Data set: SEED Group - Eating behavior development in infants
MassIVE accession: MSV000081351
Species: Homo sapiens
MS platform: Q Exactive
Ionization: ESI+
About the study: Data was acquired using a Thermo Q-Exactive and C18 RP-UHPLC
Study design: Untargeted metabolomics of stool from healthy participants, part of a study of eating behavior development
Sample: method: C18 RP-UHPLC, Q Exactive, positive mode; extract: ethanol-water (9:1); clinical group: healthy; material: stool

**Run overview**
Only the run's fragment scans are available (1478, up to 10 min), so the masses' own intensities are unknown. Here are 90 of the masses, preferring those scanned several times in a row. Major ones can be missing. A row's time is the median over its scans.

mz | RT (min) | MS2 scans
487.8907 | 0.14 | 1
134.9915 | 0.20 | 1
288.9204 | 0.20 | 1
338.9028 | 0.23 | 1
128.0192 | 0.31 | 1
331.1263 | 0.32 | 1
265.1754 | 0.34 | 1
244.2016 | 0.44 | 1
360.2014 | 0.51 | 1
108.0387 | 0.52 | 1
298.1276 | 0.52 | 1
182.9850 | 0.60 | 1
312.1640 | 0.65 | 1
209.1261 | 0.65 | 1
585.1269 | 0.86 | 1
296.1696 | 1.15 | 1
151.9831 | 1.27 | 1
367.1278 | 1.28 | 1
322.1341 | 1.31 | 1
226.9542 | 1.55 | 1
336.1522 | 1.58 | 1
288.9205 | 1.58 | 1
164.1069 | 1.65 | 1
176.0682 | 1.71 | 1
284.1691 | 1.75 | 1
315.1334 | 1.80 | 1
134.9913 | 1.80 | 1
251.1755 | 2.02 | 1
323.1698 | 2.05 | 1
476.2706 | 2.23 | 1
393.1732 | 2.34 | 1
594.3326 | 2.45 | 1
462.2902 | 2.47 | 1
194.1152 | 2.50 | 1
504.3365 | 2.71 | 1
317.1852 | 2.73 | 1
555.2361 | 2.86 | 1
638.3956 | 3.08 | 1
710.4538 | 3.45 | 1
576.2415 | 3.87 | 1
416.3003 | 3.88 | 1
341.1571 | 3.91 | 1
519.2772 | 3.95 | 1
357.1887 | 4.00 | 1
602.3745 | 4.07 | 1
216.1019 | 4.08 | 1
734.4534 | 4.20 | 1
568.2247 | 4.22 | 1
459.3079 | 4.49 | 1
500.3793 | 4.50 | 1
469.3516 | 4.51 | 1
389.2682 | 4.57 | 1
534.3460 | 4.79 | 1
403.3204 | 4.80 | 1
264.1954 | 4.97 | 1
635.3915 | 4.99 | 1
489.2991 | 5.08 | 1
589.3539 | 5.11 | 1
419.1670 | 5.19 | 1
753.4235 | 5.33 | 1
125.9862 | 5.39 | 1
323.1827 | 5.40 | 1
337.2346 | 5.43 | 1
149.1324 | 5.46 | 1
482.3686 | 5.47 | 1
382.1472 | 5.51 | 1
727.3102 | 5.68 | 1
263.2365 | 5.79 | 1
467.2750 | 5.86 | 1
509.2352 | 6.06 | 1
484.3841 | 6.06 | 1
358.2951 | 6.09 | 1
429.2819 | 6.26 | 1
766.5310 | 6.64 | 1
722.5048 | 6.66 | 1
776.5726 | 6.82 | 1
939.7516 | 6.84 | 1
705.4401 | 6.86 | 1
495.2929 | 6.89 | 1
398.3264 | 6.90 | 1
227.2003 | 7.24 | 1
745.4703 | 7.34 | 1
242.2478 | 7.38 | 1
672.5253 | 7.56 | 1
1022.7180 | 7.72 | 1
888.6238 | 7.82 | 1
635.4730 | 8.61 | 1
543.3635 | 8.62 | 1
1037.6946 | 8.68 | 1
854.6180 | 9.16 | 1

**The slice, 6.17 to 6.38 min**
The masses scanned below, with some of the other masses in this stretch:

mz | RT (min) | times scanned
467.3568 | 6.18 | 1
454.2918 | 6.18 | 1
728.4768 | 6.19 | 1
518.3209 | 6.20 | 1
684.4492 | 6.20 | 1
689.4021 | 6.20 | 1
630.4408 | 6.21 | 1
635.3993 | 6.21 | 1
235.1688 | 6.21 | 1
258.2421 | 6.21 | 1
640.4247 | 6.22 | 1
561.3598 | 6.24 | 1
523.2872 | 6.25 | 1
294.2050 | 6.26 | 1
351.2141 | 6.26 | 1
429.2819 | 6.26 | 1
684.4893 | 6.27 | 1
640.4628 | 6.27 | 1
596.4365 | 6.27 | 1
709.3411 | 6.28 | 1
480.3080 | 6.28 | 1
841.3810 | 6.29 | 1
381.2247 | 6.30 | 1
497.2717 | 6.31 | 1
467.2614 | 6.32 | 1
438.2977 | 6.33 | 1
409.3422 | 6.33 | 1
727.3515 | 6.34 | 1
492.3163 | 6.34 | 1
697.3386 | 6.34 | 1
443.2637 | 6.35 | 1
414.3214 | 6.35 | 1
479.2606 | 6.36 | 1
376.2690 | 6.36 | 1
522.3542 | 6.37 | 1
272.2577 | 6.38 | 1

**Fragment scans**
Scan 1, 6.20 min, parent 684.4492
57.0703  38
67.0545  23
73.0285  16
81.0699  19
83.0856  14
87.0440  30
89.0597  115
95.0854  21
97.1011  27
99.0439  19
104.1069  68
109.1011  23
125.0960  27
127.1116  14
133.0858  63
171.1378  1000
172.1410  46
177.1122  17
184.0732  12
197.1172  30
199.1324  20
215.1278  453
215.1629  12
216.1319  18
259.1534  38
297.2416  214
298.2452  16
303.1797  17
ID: Tentative composition C31H67NNaO13+. This ion alone may not settle the call. Confidence 0.86.
Peak formulas, by exact mass: 297.2416 C18H33O3+; 215.1278 C11H19O4+; 171.1378 C10H19O2+; 104.1069 C5H14NO+; 89.0597 C4H9O2+

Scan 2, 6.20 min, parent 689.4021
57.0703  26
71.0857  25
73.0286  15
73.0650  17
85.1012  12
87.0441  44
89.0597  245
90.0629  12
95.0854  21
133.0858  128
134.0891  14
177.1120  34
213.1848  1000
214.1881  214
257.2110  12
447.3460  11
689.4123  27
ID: Fragments with one fitting formula: 89.0597 C4H9O2+. Commonly read as 89.0597 (polyethylene glycol unit), though other structures fit.

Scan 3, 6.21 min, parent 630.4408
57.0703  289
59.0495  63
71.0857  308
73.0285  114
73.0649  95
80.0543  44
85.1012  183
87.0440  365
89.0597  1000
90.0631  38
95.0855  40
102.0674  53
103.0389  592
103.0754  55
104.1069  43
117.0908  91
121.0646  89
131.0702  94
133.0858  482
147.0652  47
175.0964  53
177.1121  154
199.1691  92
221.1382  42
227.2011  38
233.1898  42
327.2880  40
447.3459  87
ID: [M+NH4]+ of C30H60O12; a weak lead is CCCCCCCCCCOCCOCCOCCOCCOCCOCCOCCOCCOCCOCC(=O)O or something close to it. Confidence 0.67. Class: Carboxylic acids and derivatives.
Peak formulas, by exact mass: 233.1898 C16H25O+; 221.1382 C10H21O5+; 199.1691 C12H23O2+; 177.1121 C8H17O4+; 175.0964 C8H15O4+; 147.0652 C6H11O4+; 131.0702 C6H11O3+; 121.0646 C8H9O+; 117.0908 C6H13O2+; 103.0754 C5H11O2+; 103.0389 C4H7O3+; 89.0597 C4H9O2+; 87.0440 C4H7O2+; 85.1012 C6H13+; 73.0649 C4H9O+; 73.0285 C3H5O2+; 71.0857 C5H11+; 59.0495 C3H7O+; 57.0703 C4H9+

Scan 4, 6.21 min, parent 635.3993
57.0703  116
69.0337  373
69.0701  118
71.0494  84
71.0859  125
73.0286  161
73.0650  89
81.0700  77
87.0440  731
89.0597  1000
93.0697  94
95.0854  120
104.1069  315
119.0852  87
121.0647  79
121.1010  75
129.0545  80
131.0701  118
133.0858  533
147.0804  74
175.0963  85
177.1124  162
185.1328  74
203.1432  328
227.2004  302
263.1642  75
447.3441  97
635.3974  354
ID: [M+Na]+ of C30H60O12; a weak lead is CCCCCCCCCCOCCOCCOCCOCCOCCOCCOCCOCCOCCOCC(=O)O or something close to it. This ion alone may not settle the call. Confidence 0.63.
Peak formulas, by exact mass: 635.3974 C30H60NaO12+ (precursor); 263.1642 C16H23O3+; 227.2004 C14H27O2+; 203.1432 C14H19O+; 185.1328 C14H17+; 177.1124 C8H17O4+; 175.0963 C8H15O4+; 147.0804 C10H11O+; 131.0701 C6H11O3+; 129.0545 C6H9O3+; 121.1010 C9H13+; 121.0647 C8H9O+; 119.0852 C9H11+; 95.0854 C7H11+; 93.0697 C7H9+; 89.0597 C4H9O2+; 87.0440 C4H7O2+; 81.0700 C6H9+; 73.0650 C4H9O+; 73.0286 C3H5O2+; 71.0859 C5H11+; 71.0494 C4H7O+; 69.0701 C5H9+; 69.0337 C4H5O+; 57.0703 C4H9+

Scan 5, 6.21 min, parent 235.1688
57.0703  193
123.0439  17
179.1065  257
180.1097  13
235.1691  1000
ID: Likely 3,5-Ditert-butyl-4-hydroxybenzaldehyde, CC(C)(C)c1cc(C=O)cc(C(C)(C)C)c1O (C15H22O2, [M+H]+). Confidence 0.88.
Peak formulas, by exact mass: 235.1691 C15H23O2+ (precursor); 179.1065 C11H15O2+ (*c1cc(C=O)cc(C(C)(C)C)c1O); 123.0439 C7H7O2+; 57.0703 C4H9+ (*C(C)(C)C)
Candidates for C15H22O2 [M+H]+, with the chance of each: 0.88 3,5-Ditert-butyl-4-hydroxybenzaldehyde, CC(C)(C)c1cc(C=O)cc(C(C)(C)C)c1O; 0.06 3,5-Di-tert-butylsalicylaldehyde, CC(C)(C)c1cc(C=O)c(O)c(C(C)(C)C)c1; 0.06 none of these

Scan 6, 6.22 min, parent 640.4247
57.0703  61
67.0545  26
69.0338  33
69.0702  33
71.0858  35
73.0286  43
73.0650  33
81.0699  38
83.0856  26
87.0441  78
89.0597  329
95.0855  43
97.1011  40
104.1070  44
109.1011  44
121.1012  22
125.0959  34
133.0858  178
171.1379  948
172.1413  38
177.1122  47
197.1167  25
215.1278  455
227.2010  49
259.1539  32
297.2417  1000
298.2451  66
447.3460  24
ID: Tentative composition C31H62NO12+. Confidence 0.56.
Peak formulas, by exact mass: 297.2417 C18H33O3+; 227.2010 C14H27O2+; 215.1278 C11H19O4+; 177.1122 C8H17O4+; 171.1379 C10H19O2+; 109.1011 C8H13+; 95.0855 C7H11+; 89.0597 C4H9O2+; 87.0441 C4H7O2+; 73.0286 C3H5O2+; 57.0703 C4H9+

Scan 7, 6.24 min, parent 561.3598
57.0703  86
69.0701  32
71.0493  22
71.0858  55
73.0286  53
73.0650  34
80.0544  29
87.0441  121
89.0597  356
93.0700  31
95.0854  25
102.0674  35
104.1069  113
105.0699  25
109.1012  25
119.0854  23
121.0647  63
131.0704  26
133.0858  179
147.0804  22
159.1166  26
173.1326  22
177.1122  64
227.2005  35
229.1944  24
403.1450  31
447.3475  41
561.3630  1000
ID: Tentative composition C27H54NaO10+. This ion alone may not settle the call. Confidence 0.67.
Peak formulas, by exact mass: 561.3630 C27H54NaO10+ (precursor); 229.1944 C17H25+; 227.2005 C14H27O2+; 177.1122 C8H17O4+; 173.1326 C13H17+; 159.1166 C12H15+; 147.0804 C10H11O+; 131.0704 C6H11O3+; 121.0647 C8H9O+; 119.0854 C9H11+; 109.1012 C8H13+; 105.0699 C8H9+; 95.0854 C7H11+; 93.0700 C7H9+; 89.0597 C4H9O2+; 87.0441 C4H7O2+; 73.0650 C4H9O+; 73.0286 C3H5O2+; 71.0858 C5H11+; 71.0493 C4H7O+; 69.0701 C5H9+; 57.0703 C4H9+

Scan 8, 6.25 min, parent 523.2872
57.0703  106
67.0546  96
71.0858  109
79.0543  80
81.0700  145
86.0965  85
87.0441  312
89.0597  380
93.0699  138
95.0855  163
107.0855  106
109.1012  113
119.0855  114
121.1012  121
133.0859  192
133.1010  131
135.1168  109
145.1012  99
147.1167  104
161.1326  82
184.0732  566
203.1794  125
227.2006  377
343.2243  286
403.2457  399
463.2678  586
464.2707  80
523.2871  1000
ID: Precursor loses C2H4O2 to 463.2678, C6H12O6 to 343.2243. Fragments with one fitting formula: 161.1326 C12H17+, 147.1167 C11H15+, 145.1012 C11H13+, 135.1168 C10H15+, 121.1012 C9H13+, 119.0855 C9H11+, 109.1012 C8H13+, 107.0855 C8H11+, 95.0855 C7H11+, 93.0699 C7H9+, 89.0597 C4H9O2+, 87.0441 C4H7O2+, 86.0965 C5H12N+, 81.0700 C6H9+, 79.0543 C6H7+, 71.0858 C5H11+, 67.0546 C5H7+, 57.0703 C4H9+. Commonly read as 89.0597 (polyethylene glycol unit), though other structures fit.

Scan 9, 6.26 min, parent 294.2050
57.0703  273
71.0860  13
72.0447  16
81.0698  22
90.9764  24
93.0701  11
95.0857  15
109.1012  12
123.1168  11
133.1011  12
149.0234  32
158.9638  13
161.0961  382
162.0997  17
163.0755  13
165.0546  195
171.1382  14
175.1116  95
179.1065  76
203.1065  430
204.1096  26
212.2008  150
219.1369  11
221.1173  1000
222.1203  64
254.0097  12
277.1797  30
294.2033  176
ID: Ion formula C17H28NO3+; adduct and structure open. Confidence 1.00. Class: Benzene and substituted derivatives.
Peak formulas, by exact mass: 294.2033 C17H28NO3+ (precursor); 221.1173 C13H17O3+ loss of C4H11N; 212.2008 C13H26NO+ loss of C4H2O2; 179.1065 C11H15O2+; 175.1116 C12H15O+; 165.0546 C9H9O3+; 161.0961 C11H13O+; 57.0703 C4H9+

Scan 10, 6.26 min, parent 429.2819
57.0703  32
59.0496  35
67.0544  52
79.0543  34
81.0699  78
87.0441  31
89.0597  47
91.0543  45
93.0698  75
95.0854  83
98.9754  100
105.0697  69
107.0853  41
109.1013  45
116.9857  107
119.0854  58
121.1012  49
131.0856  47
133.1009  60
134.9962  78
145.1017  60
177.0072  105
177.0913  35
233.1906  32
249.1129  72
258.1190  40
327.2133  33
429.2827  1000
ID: Tentative composition C21H42NaO7+. This ion alone may not settle the call. Confidence 0.54.
Peak formulas, by exact mass: 429.2827 C21H42NaO7+ (precursor); 327.2133 C16H32NaO5+; 233.1906 C16H25O+; 177.0913 C11H13O2+; 145.1017 C11H13+; 131.0856 C10H11+; 121.1012 C9H13+; 119.0854 C9H11+; 109.1013 C8H13+; 107.0853 C8H11+; 105.0697 C8H9+; 95.0854 C7H11+; 93.0698 C7H9+; 91.0543 C7H7+; 89.0597 C4H9O2+; 87.0441 C4H7O2+; 81.0699 C6H9+; 79.0543 C6H7+; 67.0544 C5H7+; 59.0496 C3H7O+; 57.0703 C4H9+

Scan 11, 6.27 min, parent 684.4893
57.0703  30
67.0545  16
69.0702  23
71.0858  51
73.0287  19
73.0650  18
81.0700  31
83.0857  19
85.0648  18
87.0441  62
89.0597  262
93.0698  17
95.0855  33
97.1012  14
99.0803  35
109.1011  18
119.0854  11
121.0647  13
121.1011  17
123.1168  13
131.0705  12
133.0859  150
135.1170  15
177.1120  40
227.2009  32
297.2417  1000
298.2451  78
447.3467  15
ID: Likely formula C34H66O12 ([M+NH4]+, ion C34H70NO12+). Confidence 0.79.
Peak formulas, by exact mass: 297.2417 C18H33O3+; 89.0597 C4H9O2+; 87.0441 C4H7O2+; 71.0858 C5H11+

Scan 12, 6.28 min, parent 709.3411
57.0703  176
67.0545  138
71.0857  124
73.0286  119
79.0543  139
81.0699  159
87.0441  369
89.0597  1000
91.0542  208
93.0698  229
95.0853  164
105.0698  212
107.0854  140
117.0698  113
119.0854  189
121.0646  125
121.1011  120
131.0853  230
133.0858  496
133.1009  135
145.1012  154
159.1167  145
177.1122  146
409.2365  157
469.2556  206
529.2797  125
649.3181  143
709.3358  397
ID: Precursor loses C2H4O2 to 649.3181, C6H12O6 to 529.2797. Fragments with one fitting formula: 159.1167 C12H15+, 145.1012 C11H13+, 131.0853 C10H11+, 121.1011 C9H13+, 121.0646 C8H9O+, 119.0854 C9H11+, 117.0698 C9H9+, 107.0854 C8H11+, 105.0698 C8H9+, 95.0853 C7H11+, 93.0698 C7H9+, 91.0542 C7H7+, 89.0597 C4H9O2+, 87.0441 C4H7O2+, 81.0699 C6H9+, 79.0543 C6H7+, 73.0286 C3H5O2+, 71.0857 C5H11+, 67.0545 C5H7+, 57.0703 C4H9+. Commonly read as 91.0542 (benzyl or tropylium), 89.0597 (polyethylene glycol unit), though other structures fit. Tentative formulas, best first: C29H58O17P+, score 0.09.

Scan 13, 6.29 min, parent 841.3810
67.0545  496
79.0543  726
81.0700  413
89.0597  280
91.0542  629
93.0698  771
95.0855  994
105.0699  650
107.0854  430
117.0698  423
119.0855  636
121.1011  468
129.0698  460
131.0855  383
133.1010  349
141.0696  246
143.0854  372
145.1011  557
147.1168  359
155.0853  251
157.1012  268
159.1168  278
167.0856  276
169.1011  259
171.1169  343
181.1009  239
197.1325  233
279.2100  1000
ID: Fragments with one fitting formula: 171.1169 C13H15+, 169.1011 C13H13+, 159.1168 C12H15+, 157.1012 C12H13+, 155.0853 C12H11+, 147.1168 C11H15+, 145.1011 C11H13+, 143.0854 C11H11+, 141.0696 C11H9+, 131.0855 C10H11+, 129.0698 C10H9+, 121.1011 C9H13+, 119.0855 C9H11+, 117.0698 C9H9+, 107.0854 C8H11+, 105.0699 C8H9+, 95.0855 C7H11+, 93.0698 C7H9+, 91.0542 C7H7+, 89.0597 C4H9O2+, 81.0700 C6H9+, 79.0543 C6H7+, 67.0545 C5H7+. Commonly read as 91.0542 (benzyl or tropylium), 89.0597 (polyethylene glycol unit), though other structures fit.

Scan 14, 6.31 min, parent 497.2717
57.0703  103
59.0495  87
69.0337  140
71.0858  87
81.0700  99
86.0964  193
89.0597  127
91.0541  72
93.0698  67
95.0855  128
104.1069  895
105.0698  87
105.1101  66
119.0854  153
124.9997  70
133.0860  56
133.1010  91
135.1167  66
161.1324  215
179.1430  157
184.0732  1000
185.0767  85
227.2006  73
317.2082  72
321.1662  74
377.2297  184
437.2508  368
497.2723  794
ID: Precursor loses C2H4O2 to 437.2508. Fragments with one fitting formula: 161.1324 C12H17+, 135.1167 C10H15+, 119.0854 C9H11+, 105.0698 C8H9+, 104.1069 C5H14NO+, 95.0855 C7H11+, 93.0698 C7H9+, 91.0541 C7H7+, 89.0597 C4H9O2+, 86.0964 C5H12N+, 81.0700 C6H9+, 71.0858 C5H11+, 69.0337 C4H5O+, 59.0495 C3H7O+, 57.0703 C4H9+. Commonly read as 104.1069 (choline), though other structures fit.

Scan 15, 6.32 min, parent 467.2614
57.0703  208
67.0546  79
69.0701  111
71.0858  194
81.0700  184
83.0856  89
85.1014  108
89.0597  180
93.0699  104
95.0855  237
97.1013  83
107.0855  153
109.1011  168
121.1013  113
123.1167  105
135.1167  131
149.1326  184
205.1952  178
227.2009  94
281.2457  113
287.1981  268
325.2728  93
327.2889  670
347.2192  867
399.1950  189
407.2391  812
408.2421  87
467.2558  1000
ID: Precursor loses C2H4O2 to 407.2391, C6H12O6 to 287.1981. Fragments with one fitting formula: 149.1326 C11H17+, 135.1167 C10H15+, 123.1167 C9H15+, 121.1013 C9H13+, 109.1011 C8H13+, 107.0855 C8H11+, 97.1013 C7H13+, 95.0855 C7H11+, 93.0699 C7H9+, 89.0597 C4H9O2+, 85.1014 C6H13+, 83.0856 C6H11+, 81.0700 C6H9+, 71.0858 C5H11+, 69.0701 C5H9+, 67.0546 C5H7+, 57.0703 C4H9+. Commonly read as 89.0597 (polyethylene glycol unit), though other structures fit.

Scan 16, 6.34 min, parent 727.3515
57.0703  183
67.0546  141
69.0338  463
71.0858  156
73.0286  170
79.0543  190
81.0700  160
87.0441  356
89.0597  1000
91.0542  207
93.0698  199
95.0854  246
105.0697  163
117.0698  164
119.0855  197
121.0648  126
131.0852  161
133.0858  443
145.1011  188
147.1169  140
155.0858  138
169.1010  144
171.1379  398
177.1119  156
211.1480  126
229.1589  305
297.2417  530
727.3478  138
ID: Tentative formulas, best first: C36H55O15+, score 0.59. Top candidate: [M+H]+ of C36H54O15. If C36H55O15+: fragments: 297.2417 C18H33O3+, 229.1589 C16H21O+, 211.1480 C16H19+, 177.1119 C8H17O4+, 171.1379 C10H19O2+, 169.1010 C13H13+, 155.0858 C12H11+, 147.1169 C11H15+, 145.1011 C11H13+, 131.0852 C10H11+, 121.0648 C8H9O+, 119.0855 C9H11+, 117.0698 C9H9+, 105.0697 C8H9+, 95.0854 C7H11+, 93.0698 C7H9+, 91.0542 C7H7+, 89.0597 C4H9O2+, 87.0441 C4H7O2+, 81.0700 C6H9+, 79.0543 C6H7+, 73.0286 C3H5O2+, 71.0858 C5H11+, 69.0338 C4H5O+, 67.0546 C5H7+, 57.0703 C4H9+.

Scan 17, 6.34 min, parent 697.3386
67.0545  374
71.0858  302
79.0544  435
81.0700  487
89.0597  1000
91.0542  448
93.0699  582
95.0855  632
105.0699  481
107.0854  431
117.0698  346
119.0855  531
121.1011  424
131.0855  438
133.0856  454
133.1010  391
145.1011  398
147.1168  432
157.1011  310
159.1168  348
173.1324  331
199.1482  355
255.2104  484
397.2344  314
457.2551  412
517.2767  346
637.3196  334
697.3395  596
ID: Precursor loses C2H4O2 to 637.3196, C6H12O6 to 517.2767. Fragments with one fitting formula: 173.1324 C13H17+, 159.1168 C12H15+, 157.1011 C12H13+, 147.1168 C11H15+, 145.1011 C11H13+, 131.0855 C10H11+, 121.1011 C9H13+, 119.0855 C9H11+, 117.0698 C9H9+, 107.0854 C8H11+, 105.0699 C8H9+, 95.0855 C7H11+, 93.0699 C7H9+, 91.0542 C7H7+, 89.0597 C4H9O2+, 81.0700 C6H9+, 79.0544 C6H7+, 71.0858 C5H11+, 67.0545 C5H7+. Commonly read as 91.0542 (benzyl or tropylium), 89.0597 (polyethylene glycol unit), though other structures fit. Tentative formulas, best first: C30H53N2O16+, score 0.36; C42H49O9+, score 0.08.

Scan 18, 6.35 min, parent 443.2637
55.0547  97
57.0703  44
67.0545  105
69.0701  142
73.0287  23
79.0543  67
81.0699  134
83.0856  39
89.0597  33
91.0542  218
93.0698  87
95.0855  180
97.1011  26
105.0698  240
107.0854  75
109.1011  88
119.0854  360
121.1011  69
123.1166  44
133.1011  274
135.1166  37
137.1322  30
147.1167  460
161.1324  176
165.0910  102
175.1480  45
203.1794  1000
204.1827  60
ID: Likely formula C23H38O8 ([M+H]+, ion C23H39O8+). Confidence 0.78.
Peak formulas, by exact mass: 203.1794 C15H23+; 175.1480 C13H19+; 165.0910 C10H13O2+; 161.1324 C12H17+; 147.1167 C11H15+; 123.1166 C9H15+; 121.1011 C9H13+; 119.0854 C9H11+; 109.1011 C8H13+; 107.0854 C8H11+; 105.0698 C8H9+; 95.0855 C7H11+; 93.0698 C7H9+; 91.0542 C7H7+; 81.0699 C6H9+; 79.0543 C6H7+; 69.0701 C5H9+; 67.0545 C5H7+; 57.0703 C4H9+; 55.0547 C4H7+
Candidates for C23H38O8 [M+H]+, with the chance of each: 0.20 Cochliobolin E, CC(=O)OCC1C2C(COC3OC(CO)C(O)C(O)C3O)=C(C)C1(C)CCC2C(C)C; 0.80 none of these

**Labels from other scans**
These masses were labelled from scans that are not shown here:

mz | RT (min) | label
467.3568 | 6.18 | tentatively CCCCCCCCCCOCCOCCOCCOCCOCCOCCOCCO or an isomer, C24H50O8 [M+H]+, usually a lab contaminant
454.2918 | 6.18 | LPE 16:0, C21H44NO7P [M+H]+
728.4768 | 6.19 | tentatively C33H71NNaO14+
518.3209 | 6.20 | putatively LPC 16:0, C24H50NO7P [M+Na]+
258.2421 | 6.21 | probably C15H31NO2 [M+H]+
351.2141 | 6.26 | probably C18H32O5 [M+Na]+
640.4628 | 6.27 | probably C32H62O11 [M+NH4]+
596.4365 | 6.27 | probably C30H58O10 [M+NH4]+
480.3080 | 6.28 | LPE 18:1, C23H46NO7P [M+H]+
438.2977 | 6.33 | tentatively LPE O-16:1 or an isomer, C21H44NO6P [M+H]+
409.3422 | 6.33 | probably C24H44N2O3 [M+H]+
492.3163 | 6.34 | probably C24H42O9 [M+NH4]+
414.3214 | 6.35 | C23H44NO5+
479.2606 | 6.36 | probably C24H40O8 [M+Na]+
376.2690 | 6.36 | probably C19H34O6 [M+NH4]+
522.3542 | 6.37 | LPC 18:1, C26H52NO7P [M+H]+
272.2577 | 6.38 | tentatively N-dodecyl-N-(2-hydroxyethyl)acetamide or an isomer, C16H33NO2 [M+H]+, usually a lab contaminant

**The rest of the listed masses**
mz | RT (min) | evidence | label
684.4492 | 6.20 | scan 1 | tentatively C31H67NNaO13+
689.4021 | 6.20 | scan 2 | unlabelled
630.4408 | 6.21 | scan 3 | tentatively CCCCCCCCCCOCCOCCOCCOCCOCCOCCOCCOCCOCCOCC(=O)O or an isomer, C30H60O12 [M+NH4]+, usually a lab contaminant
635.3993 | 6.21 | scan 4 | tentatively CCCCCCCCCCOCCOCCOCCOCCOCCOCCOCCOCCOCCOCC(=O)O or an isomer, C30H60O12 [M+Na]+, usually a lab contaminant
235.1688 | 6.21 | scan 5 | likely 3,5-Ditert-butyl-4-hydroxybenzaldehyde, C15H22O2 [M+H]+, usually a lab contaminant
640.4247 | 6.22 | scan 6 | tentatively C31H62NO12+
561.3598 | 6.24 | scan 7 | tentatively C27H54NaO10+
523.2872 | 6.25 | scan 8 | unlabelled
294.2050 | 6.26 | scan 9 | C17H28NO3+
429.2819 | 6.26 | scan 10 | tentatively C21H42NaO7+
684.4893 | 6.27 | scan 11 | probably C34H66O12 [M+NH4]+
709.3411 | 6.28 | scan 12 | unlabelled
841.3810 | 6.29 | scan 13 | unlabelled
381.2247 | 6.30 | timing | probably [M+Na]+ of the molecule that gives 376.2690 (C19H34O6)
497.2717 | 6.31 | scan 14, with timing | probably [M+Na]+ of the molecule that gives 492.3163 (C24H42O9)
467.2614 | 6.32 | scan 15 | unlabelled
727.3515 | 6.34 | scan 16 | unlabelled
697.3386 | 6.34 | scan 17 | unlabelled
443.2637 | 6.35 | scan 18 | probably C23H38O8 [M+H]+

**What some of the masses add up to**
- At 6.34 min, 2 masses probably come from one molecule, C24H42O9: 492.3163 [M+NH4]+ and 497.2717 [M+Na]+.
- At 6.36 min, 2 masses probably come from one molecule, C19H34O6: 376.2690 [M+NH4]+ and 381.2247 [M+Na]+.